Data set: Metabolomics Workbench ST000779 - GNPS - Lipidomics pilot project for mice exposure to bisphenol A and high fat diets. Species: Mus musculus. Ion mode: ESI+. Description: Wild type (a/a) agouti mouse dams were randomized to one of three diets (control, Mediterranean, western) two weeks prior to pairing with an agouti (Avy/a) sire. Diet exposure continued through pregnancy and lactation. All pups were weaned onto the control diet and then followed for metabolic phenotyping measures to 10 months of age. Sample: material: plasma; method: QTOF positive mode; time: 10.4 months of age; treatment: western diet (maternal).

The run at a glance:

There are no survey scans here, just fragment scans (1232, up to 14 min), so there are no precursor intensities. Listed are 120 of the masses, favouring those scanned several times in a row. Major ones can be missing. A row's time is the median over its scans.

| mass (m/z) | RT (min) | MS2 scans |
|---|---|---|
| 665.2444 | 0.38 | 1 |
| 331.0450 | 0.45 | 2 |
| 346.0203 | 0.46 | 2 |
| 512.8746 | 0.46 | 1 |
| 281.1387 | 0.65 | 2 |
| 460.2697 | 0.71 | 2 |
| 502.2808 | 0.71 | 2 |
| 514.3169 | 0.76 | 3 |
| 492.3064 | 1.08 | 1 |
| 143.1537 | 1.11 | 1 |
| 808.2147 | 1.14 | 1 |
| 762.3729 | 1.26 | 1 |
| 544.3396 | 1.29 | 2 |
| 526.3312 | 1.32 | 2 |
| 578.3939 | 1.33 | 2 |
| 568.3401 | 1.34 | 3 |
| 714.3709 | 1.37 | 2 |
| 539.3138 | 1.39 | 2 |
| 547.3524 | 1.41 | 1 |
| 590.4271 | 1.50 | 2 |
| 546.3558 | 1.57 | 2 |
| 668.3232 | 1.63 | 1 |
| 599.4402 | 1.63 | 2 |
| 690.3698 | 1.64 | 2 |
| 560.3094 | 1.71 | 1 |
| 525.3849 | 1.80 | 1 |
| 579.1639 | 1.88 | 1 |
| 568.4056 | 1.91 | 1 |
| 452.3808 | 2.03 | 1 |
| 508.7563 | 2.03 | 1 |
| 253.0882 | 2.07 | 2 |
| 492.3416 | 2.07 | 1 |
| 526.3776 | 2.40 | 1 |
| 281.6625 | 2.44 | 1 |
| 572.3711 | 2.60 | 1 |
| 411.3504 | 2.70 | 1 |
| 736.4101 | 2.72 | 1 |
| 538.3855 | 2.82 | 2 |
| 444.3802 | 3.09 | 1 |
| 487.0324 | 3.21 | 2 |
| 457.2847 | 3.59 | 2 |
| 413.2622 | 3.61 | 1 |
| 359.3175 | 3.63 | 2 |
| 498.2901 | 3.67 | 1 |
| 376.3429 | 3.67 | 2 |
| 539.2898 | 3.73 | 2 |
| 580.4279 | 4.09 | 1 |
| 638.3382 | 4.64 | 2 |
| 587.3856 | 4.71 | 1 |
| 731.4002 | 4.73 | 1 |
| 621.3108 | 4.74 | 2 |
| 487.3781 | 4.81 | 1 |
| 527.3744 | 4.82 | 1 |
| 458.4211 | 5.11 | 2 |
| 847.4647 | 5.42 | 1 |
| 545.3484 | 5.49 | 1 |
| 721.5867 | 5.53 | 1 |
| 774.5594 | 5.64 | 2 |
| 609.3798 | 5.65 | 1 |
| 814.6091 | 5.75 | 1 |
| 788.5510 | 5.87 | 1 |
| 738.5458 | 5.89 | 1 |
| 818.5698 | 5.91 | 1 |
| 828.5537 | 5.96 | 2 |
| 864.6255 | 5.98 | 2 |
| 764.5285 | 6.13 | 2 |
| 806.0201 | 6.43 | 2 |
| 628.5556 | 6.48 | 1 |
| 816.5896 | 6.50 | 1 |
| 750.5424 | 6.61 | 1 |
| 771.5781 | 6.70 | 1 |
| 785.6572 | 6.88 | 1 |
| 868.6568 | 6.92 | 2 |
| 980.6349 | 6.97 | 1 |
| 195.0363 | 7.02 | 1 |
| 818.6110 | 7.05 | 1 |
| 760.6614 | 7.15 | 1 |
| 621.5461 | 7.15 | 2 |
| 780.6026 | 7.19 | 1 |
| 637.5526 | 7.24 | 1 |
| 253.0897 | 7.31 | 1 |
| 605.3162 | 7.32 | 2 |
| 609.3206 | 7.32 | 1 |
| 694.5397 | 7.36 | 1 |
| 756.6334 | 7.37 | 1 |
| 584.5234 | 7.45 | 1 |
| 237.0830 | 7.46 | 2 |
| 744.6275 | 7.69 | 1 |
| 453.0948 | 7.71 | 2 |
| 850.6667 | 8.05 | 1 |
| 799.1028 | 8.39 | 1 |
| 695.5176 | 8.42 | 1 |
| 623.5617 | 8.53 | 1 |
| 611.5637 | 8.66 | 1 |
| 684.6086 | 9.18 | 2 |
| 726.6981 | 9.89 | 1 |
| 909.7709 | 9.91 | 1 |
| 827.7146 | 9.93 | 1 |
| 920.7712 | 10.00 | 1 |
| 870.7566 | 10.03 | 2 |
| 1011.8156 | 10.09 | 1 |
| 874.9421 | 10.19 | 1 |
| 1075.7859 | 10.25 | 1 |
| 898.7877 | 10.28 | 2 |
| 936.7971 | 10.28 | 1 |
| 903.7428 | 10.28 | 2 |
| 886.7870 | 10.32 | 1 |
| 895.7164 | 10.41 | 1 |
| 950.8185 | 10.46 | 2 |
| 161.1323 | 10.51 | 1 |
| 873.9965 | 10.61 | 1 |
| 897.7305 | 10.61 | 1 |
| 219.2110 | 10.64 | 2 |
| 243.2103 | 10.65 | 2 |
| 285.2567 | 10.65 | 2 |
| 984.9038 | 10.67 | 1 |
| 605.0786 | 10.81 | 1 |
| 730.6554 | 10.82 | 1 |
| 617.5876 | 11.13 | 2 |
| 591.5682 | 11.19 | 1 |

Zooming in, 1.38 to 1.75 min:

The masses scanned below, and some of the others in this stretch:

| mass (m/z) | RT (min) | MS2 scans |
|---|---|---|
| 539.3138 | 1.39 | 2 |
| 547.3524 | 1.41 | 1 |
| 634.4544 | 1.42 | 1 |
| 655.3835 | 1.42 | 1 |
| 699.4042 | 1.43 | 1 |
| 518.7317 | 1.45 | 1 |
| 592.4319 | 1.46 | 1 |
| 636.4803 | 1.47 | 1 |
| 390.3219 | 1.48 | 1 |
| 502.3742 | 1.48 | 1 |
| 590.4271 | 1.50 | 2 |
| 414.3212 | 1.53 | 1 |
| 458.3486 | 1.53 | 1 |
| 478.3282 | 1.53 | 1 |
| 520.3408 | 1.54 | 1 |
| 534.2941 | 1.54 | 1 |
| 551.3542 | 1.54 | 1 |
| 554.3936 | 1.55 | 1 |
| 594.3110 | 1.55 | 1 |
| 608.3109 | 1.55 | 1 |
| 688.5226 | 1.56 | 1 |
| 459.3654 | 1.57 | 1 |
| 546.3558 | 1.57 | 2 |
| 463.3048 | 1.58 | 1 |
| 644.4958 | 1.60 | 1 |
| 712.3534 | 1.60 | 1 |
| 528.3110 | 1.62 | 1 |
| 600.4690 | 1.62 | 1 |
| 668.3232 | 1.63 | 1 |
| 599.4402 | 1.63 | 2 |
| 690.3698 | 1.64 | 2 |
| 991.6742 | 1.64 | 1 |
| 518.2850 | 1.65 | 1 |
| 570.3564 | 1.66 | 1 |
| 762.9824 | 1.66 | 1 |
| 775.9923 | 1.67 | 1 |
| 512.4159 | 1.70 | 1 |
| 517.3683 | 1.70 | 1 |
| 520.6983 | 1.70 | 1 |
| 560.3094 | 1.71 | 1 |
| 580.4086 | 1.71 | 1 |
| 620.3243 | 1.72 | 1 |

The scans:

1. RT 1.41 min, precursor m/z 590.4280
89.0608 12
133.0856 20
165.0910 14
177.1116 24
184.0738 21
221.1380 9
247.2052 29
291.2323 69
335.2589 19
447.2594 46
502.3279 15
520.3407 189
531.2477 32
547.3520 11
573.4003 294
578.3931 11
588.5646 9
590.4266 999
Tentatively CCCCCCCCCc1ccc(OCCOCCOCCOCCOCCOCCOCCOCCO)cc1 or a related isomer (C31H56O9, [M+NH4]+). A better scan would help confirm this.
Candidates for C31H56O9 [M+NH4]+, with the chance of each:
- CCCCCCCCCc1ccc(OCCOCCOCCOCCOCCOCCOCCOCCO)cc1, p=0.35
- CCCCCCC(C)(C)c1ccc(OCCOCCOCCOCCOCCOCCOCCOCCO)cc1, p=0.09
- CCCCC(CCCC)c1ccc(OCCOCCOCCOCCOCCOCCOCCOCCO)cc1, p=0.03
- CCC(C)CCC(CC)c1ccc(OCCOCCOCCOCCOCCOCCOCCOCCO)cc1, p=0.03
- none of these, p=0.50
Annotated peaks:
- 590.4266 C31H60NO9+ precursor
- 573.4003 C31H57O9+ loss of NH3
- 447.2594 C22H39O9+ loss of C9H21N
- 291.2323 C19H31O2+
- 247.2052 C17H27O+
- 165.0910 C10H13O2+

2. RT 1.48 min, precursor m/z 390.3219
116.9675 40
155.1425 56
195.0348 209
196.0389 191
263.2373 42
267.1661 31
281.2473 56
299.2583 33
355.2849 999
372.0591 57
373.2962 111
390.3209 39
C21H44NO5+; most likely C21H40O5 as [M+NH4]+. No structure assigned.
Annotated peaks:
- 390.3209 C21H44NO5+ precursor
- 373.2962 C21H41O5+ loss of NH3
- 355.2849 C21H39O4+ loss of H2O + NH3
- 281.2473 C18H33O2+
- 263.2373 C18H31O+
- 155.1425 C10H19O+

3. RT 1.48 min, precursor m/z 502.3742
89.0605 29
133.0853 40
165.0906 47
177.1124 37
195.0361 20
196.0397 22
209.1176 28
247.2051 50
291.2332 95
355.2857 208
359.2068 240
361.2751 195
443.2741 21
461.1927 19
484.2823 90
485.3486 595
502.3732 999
C27H52NO7+; most likely C27H48O7 as [M+NH4]+. No structure assigned.
Candidates for C27H48O7 [M+NH4]+, with the chance of each:
- CCCCCCC(C)(C)c1ccc(OCCOCCOCCOCCOCCOCCO)cc1, p=0.13
- CCCCCCCCCc1ccc(OCCOCCOCCOCCOCCOCCO)cc1, p=0.12
- none of these, p=0.75
Annotated peaks:
- 502.3732 C27H52NO7+ precursor
- 485.3486 C27H49O7+ loss of NH3
- 359.2068 C18H31O7+ loss of C9H21N
- 355.2857 C21H39O4+ loss of C6H13NO3
- 247.2051 C17H27O+
- 209.1176 C12H17O3+
- 165.0906 C10H13O2+

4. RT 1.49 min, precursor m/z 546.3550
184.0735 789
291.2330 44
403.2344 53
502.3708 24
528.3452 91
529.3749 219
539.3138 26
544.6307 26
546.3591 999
C28H53NO7P+; most likely C28H52NO7P as [M+H]+. No structure assigned. Likely class: Glycerophospholipids.
Annotated peaks:
- 546.3591 C28H53NO7P+ precursor
- 528.3452 C28H51NO6P+ loss of H2O
- 291.2330 C19H31O2+
- 184.0735 C5H15NO4P+

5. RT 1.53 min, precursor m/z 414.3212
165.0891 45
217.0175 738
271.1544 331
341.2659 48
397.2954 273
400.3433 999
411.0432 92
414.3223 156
Composition C23H44NO5+; not identified further. A better scan would help confirm this.

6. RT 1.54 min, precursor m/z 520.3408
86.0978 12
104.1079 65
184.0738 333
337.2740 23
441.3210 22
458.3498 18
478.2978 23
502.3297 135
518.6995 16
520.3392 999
Lipid: LPC 18:2 (C26H50NO7P, [M+H]+).
Annotated peaks:
- 520.3392 C26H51NO7P+ precursor
- 502.3297 C26H49NO6P+ loss of H2O
- 478.2978 C23H45NO7P+ loss of C3H6
- 337.2740 C21H37O3+ loss of C5H14NO4P
- 184.0738 C5H15NO4P+
- 104.1079 C5H14NO+

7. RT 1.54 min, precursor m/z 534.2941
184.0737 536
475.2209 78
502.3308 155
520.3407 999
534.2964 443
Best ion formula, uncertain: C24H50KNO7P+. Much of the strong signal is not assigned to this ion.

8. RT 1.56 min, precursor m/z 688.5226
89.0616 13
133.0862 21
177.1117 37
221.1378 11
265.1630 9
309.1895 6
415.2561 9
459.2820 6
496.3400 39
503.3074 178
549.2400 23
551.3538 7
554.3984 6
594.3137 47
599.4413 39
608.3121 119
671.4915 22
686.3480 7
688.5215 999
Best ion formula, uncertain: C34H74NO12+.

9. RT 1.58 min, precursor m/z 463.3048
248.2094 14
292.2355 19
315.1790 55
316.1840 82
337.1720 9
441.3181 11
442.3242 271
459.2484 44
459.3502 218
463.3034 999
Composition C25H44NaO6+; not identified further. Another ion of the same compound would help confirm this.

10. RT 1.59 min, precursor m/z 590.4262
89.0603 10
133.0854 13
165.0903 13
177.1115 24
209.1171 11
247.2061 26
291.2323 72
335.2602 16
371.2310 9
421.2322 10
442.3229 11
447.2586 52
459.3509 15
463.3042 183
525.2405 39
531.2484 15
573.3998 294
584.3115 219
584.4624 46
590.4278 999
Best ion formula, uncertain: C31H60NO9+. A better scan would help confirm this.

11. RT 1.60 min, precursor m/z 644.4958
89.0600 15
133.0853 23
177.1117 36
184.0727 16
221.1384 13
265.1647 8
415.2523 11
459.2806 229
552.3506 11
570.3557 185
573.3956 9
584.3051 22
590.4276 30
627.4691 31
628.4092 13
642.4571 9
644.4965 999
C32H70NO11+; most likely C32H66O11 as [M+NH4]+. No structure assigned.
Candidates for C32H66O11 [M+NH4]+, with the chance of each:
- CCCCCCCCCCCCOCCOCCOCCOCCOCCOCCOCCOCCOCCOCCO, p=0.30
- CCCCCCCCCCC(C)OCCOCCOCCOCCOCCOCCOCCOCCOCCOCCO (in silico), p=0.03
- CC(C)CC(C)CC(CC(C)C)OCCOCCOCCOCCOCCOCCOCCOCCOCCOCCO, p=0.03
- none of these, p=0.64
Annotated peaks:
- 644.4965 C32H70NO11+ precursor
- 627.4691 C32H67O11+ loss of NH3
- 459.2806 C20H43O11+ loss of C12H27N
- 415.2523 C18H39O10+
- 221.1384 C10H21O5+
- 177.1117 C8H17O4+
- 133.0853 C6H13O3+
- 89.0600 C4H9O2+

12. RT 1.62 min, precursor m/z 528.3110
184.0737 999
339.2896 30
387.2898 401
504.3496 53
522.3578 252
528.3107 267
Best ion formula, uncertain: C27H47NO7P+. Likely class: Glycerophospholipids.
Annotated peaks:
- 528.3107 C27H47NO7P+ precursor
- 387.2898 C25H39O3+ loss of C2H8NO4P
- 184.0737 C5H15NO4P+

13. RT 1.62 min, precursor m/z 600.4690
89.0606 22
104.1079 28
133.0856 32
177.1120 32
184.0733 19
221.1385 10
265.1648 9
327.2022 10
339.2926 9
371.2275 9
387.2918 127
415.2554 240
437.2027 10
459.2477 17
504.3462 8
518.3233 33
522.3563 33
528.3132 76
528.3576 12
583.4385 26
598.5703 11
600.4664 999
Tentatively Polidocanol, CCCCCCCCCCCCOCCOCCOCCOCCOCCOCCOCCOCCOCCO or a related isomer (C30H62O10, [M+NH4]+). Likely class: Organooxygen compounds.
Annotated peaks:
- 600.4664 C30H66NO10+ precursor
- 415.2554 C18H39O10+ loss of C12H27N
- 327.2022 C14H31O8+
- 221.1385 C10H21O5+
- 177.1120 C8H17O4+
- 133.0856 C6H13O3+
- 89.0606 C4H9O2+

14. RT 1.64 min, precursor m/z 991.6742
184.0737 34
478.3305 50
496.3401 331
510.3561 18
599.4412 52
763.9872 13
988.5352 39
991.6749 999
Best ion formula, uncertain: C48H101N2O14P2+.
Annotated peaks:
- 991.6749 C48H101N2O14P2+ precursor
- 496.3401 C24H51NO7P+
- 184.0737 C5H15NO4P+

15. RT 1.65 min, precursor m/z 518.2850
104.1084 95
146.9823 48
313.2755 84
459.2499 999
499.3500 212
Small ions: 104.1084 C5H14NO+. Ranked ion formulas (unconfirmed): C23H46NNaO8P+ 0.19. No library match.

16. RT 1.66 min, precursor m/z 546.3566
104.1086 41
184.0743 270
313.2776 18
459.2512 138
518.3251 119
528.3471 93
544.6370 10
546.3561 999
Fragments are those of a lysophosphatidylcholine. Mass fits LPC 20:3, C28H52NO7P, as [M+H]+.
Annotated peaks:
- 546.3561 C28H53NO7P+ precursor
- 528.3471 C28H51NO6P+ loss of H2O
- 518.3251 C26H49NO7P+ loss of C2H4
- 459.2512 C23H40O7P+ loss of C5H13N
- 184.0743 C5H15NO4P+

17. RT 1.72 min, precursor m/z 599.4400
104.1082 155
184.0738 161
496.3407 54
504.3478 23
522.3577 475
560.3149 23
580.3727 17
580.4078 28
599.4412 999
Best ion formula, uncertain: C29H64N2O8P+.
Candidates for C29H60NO8P [M+NH4]+, with the chance of each:
- CCCCCCCCCCCCCCCCOCC(COP(=O)([O-])OCC[N+](C)(C)C)OCCCCC(=O)O, p=0.12
- CCCCCCCCCCCCCCCCC(O)C(COP(=O)([O-])OCC[N+](C)(C)C)OCCCCC(=O)O, p=0.04
- none of these, p=0.84
Annotated peaks:
- 599.4412 C29H64N2O8P+ precursor
- 522.3577 C26H53NO7P+
- 504.3478 C26H51NO6P+
- 496.3407 C24H51NO7P+ loss of C5H13NO
- 184.0738 C5H15NO4P+
- 104.1082 C5H14NO+

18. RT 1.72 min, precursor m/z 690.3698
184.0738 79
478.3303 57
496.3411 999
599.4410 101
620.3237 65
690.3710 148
Ranked ion formulas (unconfirmed): C33H56NO14+ 0.16. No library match.

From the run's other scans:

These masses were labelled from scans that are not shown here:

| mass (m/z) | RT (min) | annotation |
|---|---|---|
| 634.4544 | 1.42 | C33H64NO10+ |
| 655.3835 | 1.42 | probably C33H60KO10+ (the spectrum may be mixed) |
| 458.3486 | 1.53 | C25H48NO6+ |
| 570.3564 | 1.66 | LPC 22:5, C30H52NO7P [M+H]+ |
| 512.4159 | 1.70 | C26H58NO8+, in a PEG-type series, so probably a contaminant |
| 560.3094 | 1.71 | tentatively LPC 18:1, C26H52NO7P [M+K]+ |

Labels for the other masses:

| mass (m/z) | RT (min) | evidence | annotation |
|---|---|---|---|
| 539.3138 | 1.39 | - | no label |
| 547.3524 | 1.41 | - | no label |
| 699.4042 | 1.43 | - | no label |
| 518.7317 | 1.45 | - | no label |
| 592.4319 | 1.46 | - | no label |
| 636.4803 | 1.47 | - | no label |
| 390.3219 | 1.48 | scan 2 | probably C21H40O5 [M+NH4]+ |
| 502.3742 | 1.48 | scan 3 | probably C27H48O7 [M+NH4]+ |
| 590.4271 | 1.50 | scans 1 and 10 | tentatively CCCCCCCCCc1ccc(OCCOCCOCCOCCOCCOCCOCCOCCO)cc1 or an isomer, C31H56O9 [M+NH4]+, usually a lab contaminant |
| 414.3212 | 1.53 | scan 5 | probably C23H44NO5+ |
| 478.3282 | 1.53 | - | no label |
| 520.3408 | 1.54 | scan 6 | LPC 18:2, C26H50NO7P [M+H]+ |
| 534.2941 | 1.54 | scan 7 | tentatively C24H50KNO7P+ (the spectrum may be mixed) |
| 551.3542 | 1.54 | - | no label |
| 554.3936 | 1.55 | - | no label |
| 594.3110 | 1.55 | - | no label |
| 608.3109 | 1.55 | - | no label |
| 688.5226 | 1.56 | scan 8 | tentatively C34H74NO12+, in a PEG-type series, so probably a contaminant |
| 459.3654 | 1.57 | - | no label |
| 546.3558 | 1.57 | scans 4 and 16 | LPC 20:3, C28H52NO7P [M+H]+ |
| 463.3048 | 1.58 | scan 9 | probably C25H44NaO6+ |
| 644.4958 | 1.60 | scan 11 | probably C32H66O11 [M+NH4]+, in a PEG-type series, so probably a contaminant |
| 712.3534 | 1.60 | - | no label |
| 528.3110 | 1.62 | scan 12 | tentatively C27H47NO7P+ |
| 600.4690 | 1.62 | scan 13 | tentatively Polidocanol or an isomer, C30H62O10 [M+NH4]+, usually a lab contaminant |
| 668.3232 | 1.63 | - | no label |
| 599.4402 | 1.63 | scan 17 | tentatively C29H64N2O8P+ |
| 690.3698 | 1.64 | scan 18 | no label |
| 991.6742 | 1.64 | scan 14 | tentatively C48H101N2O14P2+ |
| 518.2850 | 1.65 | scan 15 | no label |
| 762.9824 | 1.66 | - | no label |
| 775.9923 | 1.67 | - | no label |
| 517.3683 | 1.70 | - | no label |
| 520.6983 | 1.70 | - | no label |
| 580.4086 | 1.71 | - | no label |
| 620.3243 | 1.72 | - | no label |